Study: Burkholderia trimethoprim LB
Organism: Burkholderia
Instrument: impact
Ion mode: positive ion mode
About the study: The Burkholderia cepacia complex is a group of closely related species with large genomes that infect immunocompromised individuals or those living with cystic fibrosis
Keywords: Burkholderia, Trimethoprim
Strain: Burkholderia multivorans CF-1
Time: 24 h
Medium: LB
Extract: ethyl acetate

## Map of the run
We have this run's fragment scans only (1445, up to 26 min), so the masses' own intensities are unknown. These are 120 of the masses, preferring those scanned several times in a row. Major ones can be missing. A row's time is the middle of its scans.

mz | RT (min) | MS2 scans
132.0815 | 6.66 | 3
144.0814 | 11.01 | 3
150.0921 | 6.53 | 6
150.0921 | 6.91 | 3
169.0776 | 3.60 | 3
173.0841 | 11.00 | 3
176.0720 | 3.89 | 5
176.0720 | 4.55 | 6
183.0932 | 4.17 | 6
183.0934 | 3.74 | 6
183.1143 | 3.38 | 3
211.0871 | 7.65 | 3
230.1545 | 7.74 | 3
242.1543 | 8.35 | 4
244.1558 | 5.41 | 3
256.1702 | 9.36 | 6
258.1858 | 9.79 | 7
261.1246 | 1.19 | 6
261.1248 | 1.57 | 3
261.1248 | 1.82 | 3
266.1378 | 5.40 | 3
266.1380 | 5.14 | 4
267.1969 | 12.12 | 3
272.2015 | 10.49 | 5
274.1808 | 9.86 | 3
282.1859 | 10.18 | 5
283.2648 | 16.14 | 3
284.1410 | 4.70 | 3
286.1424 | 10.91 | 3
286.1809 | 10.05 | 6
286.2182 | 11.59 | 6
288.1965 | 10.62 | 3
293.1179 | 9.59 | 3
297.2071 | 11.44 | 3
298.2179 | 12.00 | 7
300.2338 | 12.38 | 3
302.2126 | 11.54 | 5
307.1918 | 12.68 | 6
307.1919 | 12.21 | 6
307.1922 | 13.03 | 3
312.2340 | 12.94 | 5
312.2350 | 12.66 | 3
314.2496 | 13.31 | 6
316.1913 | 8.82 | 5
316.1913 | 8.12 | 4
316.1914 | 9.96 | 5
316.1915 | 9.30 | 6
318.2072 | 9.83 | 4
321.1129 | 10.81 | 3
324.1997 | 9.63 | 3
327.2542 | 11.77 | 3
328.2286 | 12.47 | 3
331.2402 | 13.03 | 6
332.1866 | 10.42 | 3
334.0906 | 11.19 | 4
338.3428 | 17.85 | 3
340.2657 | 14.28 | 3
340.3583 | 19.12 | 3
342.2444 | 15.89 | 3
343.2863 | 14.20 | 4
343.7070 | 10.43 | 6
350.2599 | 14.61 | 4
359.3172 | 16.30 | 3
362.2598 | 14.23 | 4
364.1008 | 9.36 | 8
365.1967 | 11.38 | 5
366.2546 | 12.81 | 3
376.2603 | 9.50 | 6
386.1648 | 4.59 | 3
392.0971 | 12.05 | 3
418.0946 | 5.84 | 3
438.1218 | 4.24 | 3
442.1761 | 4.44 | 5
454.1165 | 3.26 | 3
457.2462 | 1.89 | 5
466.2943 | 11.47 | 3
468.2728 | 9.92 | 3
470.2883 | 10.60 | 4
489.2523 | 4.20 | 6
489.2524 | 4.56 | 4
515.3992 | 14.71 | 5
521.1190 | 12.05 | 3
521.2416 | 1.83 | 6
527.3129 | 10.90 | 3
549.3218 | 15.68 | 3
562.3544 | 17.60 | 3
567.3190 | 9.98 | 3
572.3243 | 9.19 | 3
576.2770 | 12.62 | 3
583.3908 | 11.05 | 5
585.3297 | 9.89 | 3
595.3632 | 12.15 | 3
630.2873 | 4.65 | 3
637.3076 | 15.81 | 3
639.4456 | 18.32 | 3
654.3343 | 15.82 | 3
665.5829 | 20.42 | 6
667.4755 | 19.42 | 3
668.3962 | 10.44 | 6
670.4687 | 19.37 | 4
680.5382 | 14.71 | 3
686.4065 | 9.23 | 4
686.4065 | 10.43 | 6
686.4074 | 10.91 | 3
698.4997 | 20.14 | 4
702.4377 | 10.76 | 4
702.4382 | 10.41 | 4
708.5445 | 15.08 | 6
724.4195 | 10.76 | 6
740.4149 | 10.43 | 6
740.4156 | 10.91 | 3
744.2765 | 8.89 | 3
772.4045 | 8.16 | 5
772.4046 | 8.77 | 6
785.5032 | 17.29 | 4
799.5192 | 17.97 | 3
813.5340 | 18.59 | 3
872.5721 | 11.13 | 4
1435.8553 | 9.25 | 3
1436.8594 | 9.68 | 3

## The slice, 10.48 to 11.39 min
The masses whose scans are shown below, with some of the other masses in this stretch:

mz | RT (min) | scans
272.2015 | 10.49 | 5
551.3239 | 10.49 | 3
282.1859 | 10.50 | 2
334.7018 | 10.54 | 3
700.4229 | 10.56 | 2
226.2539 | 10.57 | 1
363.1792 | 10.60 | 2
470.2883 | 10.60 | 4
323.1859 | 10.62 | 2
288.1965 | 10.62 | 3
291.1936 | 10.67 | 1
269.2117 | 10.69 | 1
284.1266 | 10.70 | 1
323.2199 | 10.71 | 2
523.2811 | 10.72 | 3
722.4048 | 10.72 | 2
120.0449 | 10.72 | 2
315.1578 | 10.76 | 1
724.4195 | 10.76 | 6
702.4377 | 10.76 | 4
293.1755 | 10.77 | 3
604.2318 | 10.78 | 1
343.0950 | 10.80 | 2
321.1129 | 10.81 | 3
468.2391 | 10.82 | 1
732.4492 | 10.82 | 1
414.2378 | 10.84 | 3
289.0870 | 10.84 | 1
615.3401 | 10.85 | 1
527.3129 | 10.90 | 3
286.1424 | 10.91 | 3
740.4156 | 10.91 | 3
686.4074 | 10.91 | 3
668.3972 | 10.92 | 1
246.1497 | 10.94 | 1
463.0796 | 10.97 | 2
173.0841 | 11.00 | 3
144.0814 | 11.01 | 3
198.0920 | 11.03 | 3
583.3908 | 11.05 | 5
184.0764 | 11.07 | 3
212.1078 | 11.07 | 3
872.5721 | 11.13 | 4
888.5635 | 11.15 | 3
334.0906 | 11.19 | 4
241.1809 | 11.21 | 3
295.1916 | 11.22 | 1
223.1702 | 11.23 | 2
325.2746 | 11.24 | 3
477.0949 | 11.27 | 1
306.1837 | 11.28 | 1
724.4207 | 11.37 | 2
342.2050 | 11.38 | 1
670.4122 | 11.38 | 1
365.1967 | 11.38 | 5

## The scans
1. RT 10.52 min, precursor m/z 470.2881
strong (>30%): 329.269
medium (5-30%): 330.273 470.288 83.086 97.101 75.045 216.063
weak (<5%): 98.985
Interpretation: Ion formula C21H45NO8P+; adduct and structure open. Estimated probability 0.96. Likely class: Glycerophospholipids.
Annotated peaks: 470.288 = C21H45NO8P+ precursor | 329.269 = C19H37O4+ | 216.063 = C5H15NO6P+ | 98.985 = H4O4P+ | 97.101 = C7H13+ | 83.086 = C6H11+ | 75.045 = C3H7O2+

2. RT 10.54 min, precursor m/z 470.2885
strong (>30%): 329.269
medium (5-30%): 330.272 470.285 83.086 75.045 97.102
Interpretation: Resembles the [M+H]+ spectrum of LPE 16:1 (m/z 452.2772); the precursor differs by +H2O. Ion formula C21H45NO8P+. Treat the relationship as a lead only.
Annotated peaks: 470.285 = C21H45NO8P+ precursor | 329.269 = C19H37O4+ | 97.102 = C7H13+ | 83.086 = C6H11+

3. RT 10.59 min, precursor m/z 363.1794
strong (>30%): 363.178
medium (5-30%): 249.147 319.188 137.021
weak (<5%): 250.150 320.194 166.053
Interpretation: C18H28NaO6+; most likely C18H28O6 as [M+Na]+. No structure assigned. Estimated probability 0.81.
Annotated peaks: 363.178 = C18H28NaO6+ precursor | 319.188 = C17H28NaO4+ | 249.147 = C13H22NaO3+ | 137.021 = C5H6NaO3+

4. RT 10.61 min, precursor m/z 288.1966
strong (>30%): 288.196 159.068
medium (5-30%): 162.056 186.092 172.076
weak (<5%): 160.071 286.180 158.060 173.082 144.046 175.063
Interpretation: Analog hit: a known compound | CCCCCCCCCc1c(C)c(O)c2ccccc2[n+]1[O-] | [M+H]+ | delta -14.0157 | -CH2. That gives C18H25NO2 ([M+H]+). Reads as one CH2 fewer (demethylated form or lower homolog). Treat the relationship as a lead only.
Annotated peaks: 288.196 = C18H26NO2+ precursor | 186.092 = C12H12NO+ | 172.076 = C11H10NO+ | 162.056 = C9H8NO2+ | 158.060 = C10H8NO+ | 144.046 = C9H6NO+

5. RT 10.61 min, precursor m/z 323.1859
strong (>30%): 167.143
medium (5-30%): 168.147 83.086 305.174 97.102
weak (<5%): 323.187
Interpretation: C18H27O5+; most likely C18H26O5 as [M+H]+. No structure assigned. Estimated probability 0.83.
Annotated peaks: 323.187 = C18H27O5+ precursor | 305.174 = C18H25O4+ | 167.143 = C11H19O+ | 97.102 = C7H13+ | 83.086 = C6H11+

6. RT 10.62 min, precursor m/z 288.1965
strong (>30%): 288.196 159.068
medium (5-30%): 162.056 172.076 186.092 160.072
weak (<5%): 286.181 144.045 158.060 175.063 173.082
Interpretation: Ion formula C18H26NO2+; adduct and structure open. Estimated probability 1.00. Likely class: Quinolines and derivatives.
Annotated peaks: 288.196 = C18H26NO2+ precursor | 186.092 = C12H12NO+ | 172.076 = C11H10NO+ | 162.056 = C9H8NO2+ | 158.060 = C10H8NO+ | 144.045 = C9H6NO+

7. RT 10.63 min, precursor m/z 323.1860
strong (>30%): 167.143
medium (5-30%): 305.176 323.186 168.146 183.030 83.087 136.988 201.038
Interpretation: C18H27O5+; most likely C18H26O5 as [M+H]+. No structure assigned. Estimated probability 0.82.
Annotated peaks: 323.186 = C18H27O5+ precursor | 305.176 = C18H25O4+ | 183.030 = C8H7O5+ | 167.143 = C11H19O+ | 83.087 = C6H11+

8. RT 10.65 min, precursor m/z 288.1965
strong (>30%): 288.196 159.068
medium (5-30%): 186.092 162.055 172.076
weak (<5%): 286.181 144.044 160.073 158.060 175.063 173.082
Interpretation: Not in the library, but it fragments like a known compound (CCCCCCCCCc1c(C)c(O)c2ccccc2[n+]1[O-]) offset by -14.0157 = -CH2. Ion C18H26NO2+, neutral C18H25NO2. Reads as one CH2 fewer (demethylated form or lower homolog). Treat the relationship as a lead only.
Annotated peaks: 288.196 = C18H26NO2+ precursor | 186.092 = C12H12NO+ | 172.076 = C11H10NO+ | 162.055 = C9H8NO2+ | 158.060 = C10H8NO+ | 144.044 = C9H6NO+

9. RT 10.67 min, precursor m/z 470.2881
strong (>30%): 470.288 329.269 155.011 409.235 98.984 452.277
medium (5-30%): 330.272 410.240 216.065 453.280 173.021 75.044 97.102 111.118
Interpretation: C21H45NO8P+; most likely C21H44NO8P as [M+H]+. No structure assigned. Estimated probability 0.98. Likely class: Glycerophospholipids.
Possible structures for C21H44NO8P [M+H]+ (probability): NCCOP(=O)(O)OCC(O)COCCCCCCCCCCCCCCCC(=O)O (in silico) 0.10 | none of these 0.90
Annotated peaks: 470.288 = C21H45NO8P+ precursor | 452.277 = C21H43NO7P+ | 409.235 = C19H38O7P+ | 329.269 = C19H37O4+ | 173.021 = C3H10O6P+ | 155.011 = C3H8O5P+ | 111.118 = C8H15+ | 98.984 = H4O4P+ | 97.102 = C7H13+ | 75.044 = C3H7O2+

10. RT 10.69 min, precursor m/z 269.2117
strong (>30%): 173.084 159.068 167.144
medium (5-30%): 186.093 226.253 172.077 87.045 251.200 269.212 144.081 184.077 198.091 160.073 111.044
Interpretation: Neutral losses: H2O to 251.200. By mass alone: 87.045 C4H7O2+.

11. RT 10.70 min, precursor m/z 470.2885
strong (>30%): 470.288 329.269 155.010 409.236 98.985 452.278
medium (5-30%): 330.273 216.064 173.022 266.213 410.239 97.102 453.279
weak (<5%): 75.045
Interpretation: C21H45NO8P+; most likely C21H44NO8P as [M+H]+. No structure assigned. Estimated probability 0.97. Likely class: Glycerophospholipids.
Possible structures for C21H44NO8P [M+H]+ (probability): NCCOP(=O)(O)OCC(O)COCCCCCCCCCCCCCCCC(=O)O (in silico) 0.10 | none of these 0.90
Annotated peaks: 470.288 = C21H45NO8P+ precursor | 452.278 = C21H43NO7P+ | 409.236 = C19H38O7P+ | 329.269 = C19H37O4+ | 155.010 = C3H8O5P+ | 98.985 = H4O4P+ | 97.102 = C7H13+ | 75.045 = C3H7O2+

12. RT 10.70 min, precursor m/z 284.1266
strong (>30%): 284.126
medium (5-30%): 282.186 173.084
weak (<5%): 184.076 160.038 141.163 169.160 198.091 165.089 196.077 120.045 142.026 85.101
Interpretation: C15H19NNaO3+; most likely C15H19NO3 as [M+Na]+. No structure assigned. Another ion of the same compound would help confirm this. Estimated probability 0.77.
Annotated peaks: 284.126 = C15H19NNaO3+ precursor | 196.077 = C13H10NO+ | 165.089 = C8H14NaO2+ | 160.038 = C7H7NNaO2+ | 142.026 = C7H5NNaO+ | 120.045 = C7H6NO+ | 85.101 = C6H13+

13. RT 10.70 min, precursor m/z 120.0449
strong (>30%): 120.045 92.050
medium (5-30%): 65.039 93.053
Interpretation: Likely 2-Aminobenzoic acid, Nc1ccccc1C(=O)O or a close isomer (C7H7NO2, [M+H-H2O]+). Estimated probability 0.74.
Possible structures for C7H7NO2 [M+H-H2O]+ (probability): 2-Aminobenzoic acid, Nc1ccccc1C(=O)O 0.47 | none of these 0.53
Annotated peaks: 120.045 = C7H6NO+ precursor | 92.050 = C6H6N+ | 65.039 = C5H5+

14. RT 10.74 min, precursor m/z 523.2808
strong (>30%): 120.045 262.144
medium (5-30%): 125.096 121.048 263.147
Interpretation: Appears at about the same time as scan 12, and the two masses fit one molecule, C15H19NO3, as [M+Na]+ there and [2M+H]+ here. That would make the ion C30H39N2O6+.
Annotated peaks: 262.144 = C15H20NO3+ | 125.096 = C8H13O+ | 120.045 = C7H6NO+

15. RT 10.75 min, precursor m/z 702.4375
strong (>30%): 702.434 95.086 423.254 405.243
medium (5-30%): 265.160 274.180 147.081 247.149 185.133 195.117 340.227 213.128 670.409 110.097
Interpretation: Neutral losses: CH4O to 670.409. By mass alone: 110.097 C7H12N+, 95.086 C7H11+. Tentative formulas, best first: C36H65NO10P+, score 0.19.

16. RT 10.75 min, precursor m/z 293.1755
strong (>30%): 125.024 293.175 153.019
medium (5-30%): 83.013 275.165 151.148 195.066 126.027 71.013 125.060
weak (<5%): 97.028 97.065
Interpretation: Ion formula C17H25O4+; adduct and structure open. Estimated probability 0.99.
Annotated peaks: 293.175 = C17H25O4+ precursor | 275.165 = C17H23O3+ | 195.066 = C10H11O4+ | 153.019 = C7H5O4+ | 151.148 = C11H19+ | 125.060 = C7H9O2+ | 125.024 = C6H5O3+ | 97.065 = C6H9O+ | 97.028 = C5H5O2+ | 83.013 = C4H3O2+ | 71.013 = C3H3O2+

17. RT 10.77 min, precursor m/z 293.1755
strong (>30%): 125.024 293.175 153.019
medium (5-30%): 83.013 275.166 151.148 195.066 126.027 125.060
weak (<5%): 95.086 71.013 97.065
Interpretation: Ion formula C17H25O4+; adduct and structure open. Estimated probability 0.99.
Annotated peaks: 293.175 = C17H25O4+ precursor | 275.166 = C17H23O3+ | 195.066 = C10H11O4+ | 153.019 = C7H5O4+ | 151.148 = C11H19+ | 125.060 = C7H9O2+ | 125.024 = C6H5O3+ | 97.065 = C6H9O+ | 95.086 = C7H11+ | 83.013 = C4H3O2+ | 71.013 = C3H3O2+

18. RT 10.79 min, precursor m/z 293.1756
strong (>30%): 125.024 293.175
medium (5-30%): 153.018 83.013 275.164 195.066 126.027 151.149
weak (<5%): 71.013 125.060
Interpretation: Ion formula C17H25O4+; adduct and structure open. Estimated probability 0.99.
Annotated peaks: 293.175 = C17H25O4+ precursor | 275.164 = C17H23O3+ | 195.066 = C10H11O4+ | 153.018 = C7H5O4+ | 151.149 = C11H19+ | 125.060 = C7H9O2+ | 125.024 = C6H5O3+ | 83.013 = C4H3O2+ | 71.013 = C3H3O2+

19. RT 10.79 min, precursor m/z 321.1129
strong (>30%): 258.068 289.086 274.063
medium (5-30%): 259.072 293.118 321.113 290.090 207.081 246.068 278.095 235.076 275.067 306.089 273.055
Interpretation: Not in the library, but it fragments like Terphenyllin (COc1cc(-c2ccc(O)cc2)c(OC)c(O)c1-c1ccc(O)cc1) offset by -18.0106 = -H2O. That gives C20H17O4+. The formula is firmer than the structure.
Annotated peaks: 321.113 = C20H17O4+ precursor | 289.086 = C19H13O3+ | 207.081 = C15H11O+

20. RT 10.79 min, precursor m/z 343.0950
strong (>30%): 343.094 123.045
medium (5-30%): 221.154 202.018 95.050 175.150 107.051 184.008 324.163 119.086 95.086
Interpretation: C20H16NaO4+; most likely C20H16O4 as [M+Na]+. No structure assigned. Another ion of the same compound would help confirm this. Estimated probability 0.89.
Annotated peaks: 343.094 = C20H16NaO4+ precursor | 123.045 = C7H7O2+ | 119.086 = C9H11+ | 107.051 = C7H7O+ | 95.050 = C6H7O+

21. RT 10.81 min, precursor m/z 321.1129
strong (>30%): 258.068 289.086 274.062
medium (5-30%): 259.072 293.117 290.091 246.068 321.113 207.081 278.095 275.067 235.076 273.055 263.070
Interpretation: Elutes with scan 20, and together they fit one molecule, C20H16O4, as [M+Na]+ there and [M+H]+ here. The ion is then C20H17O4+.
Annotated peaks: 321.113 = C20H17O4+ precursor | 289.086 = C19H13O3+ | 263.070 = C17H11O3+ | 207.081 = C15H11O+

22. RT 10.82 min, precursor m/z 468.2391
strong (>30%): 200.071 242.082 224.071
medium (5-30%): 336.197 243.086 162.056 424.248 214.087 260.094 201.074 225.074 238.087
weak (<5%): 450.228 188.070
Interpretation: Neutral losses: CO2 to 424.248, C5H8O4 to 336.197. Tentative formulas, best first: C27H34NO6+, score 0.75; C19H38N3O8S+, score 0.10; C25H35NNaO6+, score 0.10. The first would be C27H33NO6 as [M+H]+. Assuming C27H34NO6+: fragments: 450.228 C27H32NO5+, 424.248 C26H34NO4+, 336.197 C22H26NO2+, 260.094 C14H14NO4+, 242.082 C14H12NO3+, 238.087 C15H12NO2+, 224.071 C14H10NO2+, 214.087 C13H12NO2+, 200.071 C12H10NO2+, 188.070 C11H10NO2+, 162.056 C9H8NO2+.

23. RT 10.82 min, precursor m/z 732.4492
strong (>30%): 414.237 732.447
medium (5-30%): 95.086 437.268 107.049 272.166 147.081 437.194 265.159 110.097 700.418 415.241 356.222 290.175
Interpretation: By mass alone: 110.097 C7H12N+, 95.086 C7H11+. Tentative formulas, best first: C44H62NO8+, score 0.12.

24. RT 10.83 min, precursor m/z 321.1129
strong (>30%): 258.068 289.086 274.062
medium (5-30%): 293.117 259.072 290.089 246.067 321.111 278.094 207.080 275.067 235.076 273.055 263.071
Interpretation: Appears at about the same time as scan 20, and the two masses fit one molecule, C20H16O4, as [M+Na]+ there and [M+H]+ here. The ion is then C20H17O4+.
Annotated peaks: 321.111 = C20H17O4+ precursor | 289.086 = C19H13O3+ | 263.071 = C17H11O3+ | 207.080 = C15H11O+

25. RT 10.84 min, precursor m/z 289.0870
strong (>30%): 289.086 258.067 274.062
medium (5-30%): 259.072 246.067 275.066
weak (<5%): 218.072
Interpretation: Best ion formula, uncertain: C19H13O3+. Estimated probability 0.86.

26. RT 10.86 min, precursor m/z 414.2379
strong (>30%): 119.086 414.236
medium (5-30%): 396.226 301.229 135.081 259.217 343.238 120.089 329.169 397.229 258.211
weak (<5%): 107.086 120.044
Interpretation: Neutral losses: H2O to 396.226. By mass alone: 119.086 C9H11+.

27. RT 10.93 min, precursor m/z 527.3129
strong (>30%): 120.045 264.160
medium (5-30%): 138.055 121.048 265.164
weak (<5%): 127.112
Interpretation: Best ion formula, uncertain: C30H43N2O6+. Estimated probability 0.81.
Possible structures for C15H21NO3 [2M+H]+ (probability): N-octanoylanthranilic acid, CCCCCCCC(=O)Nc1ccccc1C(=O)O 0.26 | octanoyl 2-aminobenzoate, CCCCCCCC(=O)OC(=O)c1ccccc1N 0.05 | none of these 0.69
Annotated peaks: 264.160 = C15H22NO3+ | 138.055 = C7H8NO2+ | 127.112 = C8H15O+ | 120.045 = C7H6NO+

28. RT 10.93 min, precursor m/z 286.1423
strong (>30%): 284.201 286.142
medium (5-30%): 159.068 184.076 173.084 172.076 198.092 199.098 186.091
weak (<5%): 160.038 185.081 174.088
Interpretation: Best ion formula, uncertain: C15H21NNaO3+. A better scan would help confirm this.

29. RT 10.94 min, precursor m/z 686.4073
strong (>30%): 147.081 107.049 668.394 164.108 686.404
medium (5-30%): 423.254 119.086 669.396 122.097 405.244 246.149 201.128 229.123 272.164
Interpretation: Neutral losses: H2O to 668.394. Tentative formulas, best first: C42H56NO7+, score 0.61. The first would be C42H55NO7 as [M+H]+. Assuming C42H56NO7+: fragment formulas: 668.394 C42H54NO6+, 423.254 C27H35O4+, 405.244 C27H33O3+, 272.164 C17H22NO2+, 246.149 C15H20NO2+, 229.123 C15H17O2+, 201.128 C14H17O+, 164.108 C10H14NO+, 147.081 C10H11O+, 122.097 C8H12N+, 119.086 C9H11+, 107.049 C7H7O+.

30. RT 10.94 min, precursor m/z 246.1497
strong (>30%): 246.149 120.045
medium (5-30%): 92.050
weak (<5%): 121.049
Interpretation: C15H20NO2+; most likely C15H19NO2 as [M+H]+. No structure assigned. Estimated probability 0.84.
Annotated peaks: 246.149 = C15H20NO2+ precursor | 120.045 = C7H6NO+ | 92.050 = C6H6N+

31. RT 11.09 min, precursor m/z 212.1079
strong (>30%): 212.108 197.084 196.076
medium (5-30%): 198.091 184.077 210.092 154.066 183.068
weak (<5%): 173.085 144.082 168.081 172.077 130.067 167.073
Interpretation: Formula only (level 4): ion C14H14NO+; adduct uncertain.
Annotated peaks: 212.108 = C14H14NO+ precursor | 196.076 = C13H10NO+ | 184.077 = C12H10NO+ | 172.077 = C11H10NO+ | 168.081 = C12H10N+ | 154.066 = C11H8N+ | 144.082 = C10H10N+ | 130.067 = C9H8N+

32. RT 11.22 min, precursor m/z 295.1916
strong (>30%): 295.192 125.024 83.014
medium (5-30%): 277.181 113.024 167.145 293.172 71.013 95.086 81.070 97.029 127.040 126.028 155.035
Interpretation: C17H27O4+; most likely C17H26O4 as [M+H]+. No structure assigned. Estimated probability 0.94.
Annotated peaks: 295.192 = C17H27O4+ precursor | 277.181 = C17H25O3+ | 167.145 = C11H19O+ | 155.035 = C7H7O4+ | 127.040 = C6H7O3+ | 125.024 = C6H5O3+ | 113.024 = C5H5O3+ | 97.029 = C5H5O2+ | 95.086 = C7H11+ | 83.014 = C4H3O2+ | 81.070 = C6H9+ | 71.013 = C3H3O2+

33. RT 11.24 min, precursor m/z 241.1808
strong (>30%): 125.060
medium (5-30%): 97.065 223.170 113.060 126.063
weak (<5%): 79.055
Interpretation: Ion formula C14H25O3+; adduct and structure open. Estimated probability 1.00.
Annotated peaks: 223.170 = C14H23O2+ | 125.060 = C7H9O2+ | 113.060 = C6H9O2+ | 97.065 = C6H9O+ | 79.055 = C6H7+

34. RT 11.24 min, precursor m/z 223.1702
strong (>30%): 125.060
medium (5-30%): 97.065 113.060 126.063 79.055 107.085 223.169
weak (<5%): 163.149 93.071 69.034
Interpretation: Ion formula C14H23O2+; adduct and structure open. Estimated probability 1.00.
Annotated peaks: 223.169 = C14H23O2+ precursor | 163.149 = C12H19+ | 125.060 = C7H9O2+ | 113.060 = C6H9O2+ | 107.085 = C8H11+ | 97.065 = C6H9O+ | 93.071 = C7H9+ | 79.055 = C6H7+ | 69.034 = C4H5O+

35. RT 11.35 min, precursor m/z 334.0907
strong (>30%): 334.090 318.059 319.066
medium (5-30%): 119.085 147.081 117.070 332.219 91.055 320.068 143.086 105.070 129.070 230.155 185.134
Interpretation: Best ion formula, uncertain: C20H16NO2S+. Estimated probability 0.53.
Annotated peaks: 334.090 = C20H16NO2S+ precursor | 318.059 = C19H12NO2S+ | 147.081 = C10H11O+ | 143.086 = C11H11+ | 129.070 = C10H9+ | 117.070 = C9H9+ | 105.070 = C8H9+ | 91.055 = C7H7+

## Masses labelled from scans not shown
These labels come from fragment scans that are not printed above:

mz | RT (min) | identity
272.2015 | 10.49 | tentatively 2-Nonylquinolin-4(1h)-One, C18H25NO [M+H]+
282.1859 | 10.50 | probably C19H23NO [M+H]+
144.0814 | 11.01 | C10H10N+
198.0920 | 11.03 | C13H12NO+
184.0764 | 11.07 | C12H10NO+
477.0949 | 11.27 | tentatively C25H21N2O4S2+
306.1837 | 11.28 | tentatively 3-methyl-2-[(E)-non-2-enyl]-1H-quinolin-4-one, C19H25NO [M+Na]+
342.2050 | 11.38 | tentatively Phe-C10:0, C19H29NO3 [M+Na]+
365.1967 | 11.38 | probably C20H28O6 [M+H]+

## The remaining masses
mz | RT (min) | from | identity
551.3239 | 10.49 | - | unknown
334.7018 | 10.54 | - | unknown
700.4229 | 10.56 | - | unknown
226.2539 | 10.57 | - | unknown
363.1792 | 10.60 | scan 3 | probably C18H28O6 [M+Na]+
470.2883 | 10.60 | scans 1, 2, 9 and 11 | probably C21H44NO8P [M+H]+
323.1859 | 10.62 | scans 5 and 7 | probably C18H26O5 [M+H]+
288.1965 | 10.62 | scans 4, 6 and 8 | probably C18H25NO2 [M+H]+
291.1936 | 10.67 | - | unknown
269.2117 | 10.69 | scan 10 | unknown
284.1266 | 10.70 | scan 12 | probably C15H19NO3 [M+Na]+
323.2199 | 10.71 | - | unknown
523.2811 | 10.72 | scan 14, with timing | probably [2M+H]+ of the molecule that gives 284.1266 (C15H19NO3)
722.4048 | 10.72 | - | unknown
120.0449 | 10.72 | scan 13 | likely 2-Aminobenzoic acid or an isomer, C7H7NO2 [M+H-H2O]+
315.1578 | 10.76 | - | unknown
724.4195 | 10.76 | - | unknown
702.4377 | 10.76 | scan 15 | unknown
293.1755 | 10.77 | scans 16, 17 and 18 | C17H25O4+
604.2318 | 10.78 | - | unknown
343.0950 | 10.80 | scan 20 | probably C20H16O4 [M+Na]+
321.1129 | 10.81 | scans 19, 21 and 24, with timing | probably [M+H]+ of the molecule that gives 343.0950 (C20H16O4)
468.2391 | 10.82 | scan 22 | unknown
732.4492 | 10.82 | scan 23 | unknown
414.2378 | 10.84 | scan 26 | unknown
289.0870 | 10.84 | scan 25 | tentatively C19H13O3+
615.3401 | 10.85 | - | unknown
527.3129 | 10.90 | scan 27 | tentatively C30H43N2O6+
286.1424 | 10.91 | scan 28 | tentatively C15H21NNaO3+
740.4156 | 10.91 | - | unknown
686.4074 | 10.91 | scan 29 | unknown
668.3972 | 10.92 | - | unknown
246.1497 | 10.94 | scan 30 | probably C15H19NO2 [M+H]+
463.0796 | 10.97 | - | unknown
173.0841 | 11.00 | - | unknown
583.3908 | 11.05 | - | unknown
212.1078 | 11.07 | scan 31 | C14H14NO+
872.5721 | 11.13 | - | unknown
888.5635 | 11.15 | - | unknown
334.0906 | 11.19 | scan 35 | tentatively C20H16NO2S+
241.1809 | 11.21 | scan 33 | C14H25O3+
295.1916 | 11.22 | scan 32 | probably C17H26O4 [M+H]+
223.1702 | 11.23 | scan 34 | C14H23O2+
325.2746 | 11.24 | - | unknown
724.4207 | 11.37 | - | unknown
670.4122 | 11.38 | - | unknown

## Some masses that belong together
- At 10.70 min, 2 masses probably come from one molecule, C15H19NO3: 284.1266 [M+Na]+ and 523.2811 [2M+H]+.
- At 10.80 min, 2 masses probably come from one molecule, C20H16O4: 343.0950 [M+Na]+ and 321.1129 [M+H]+.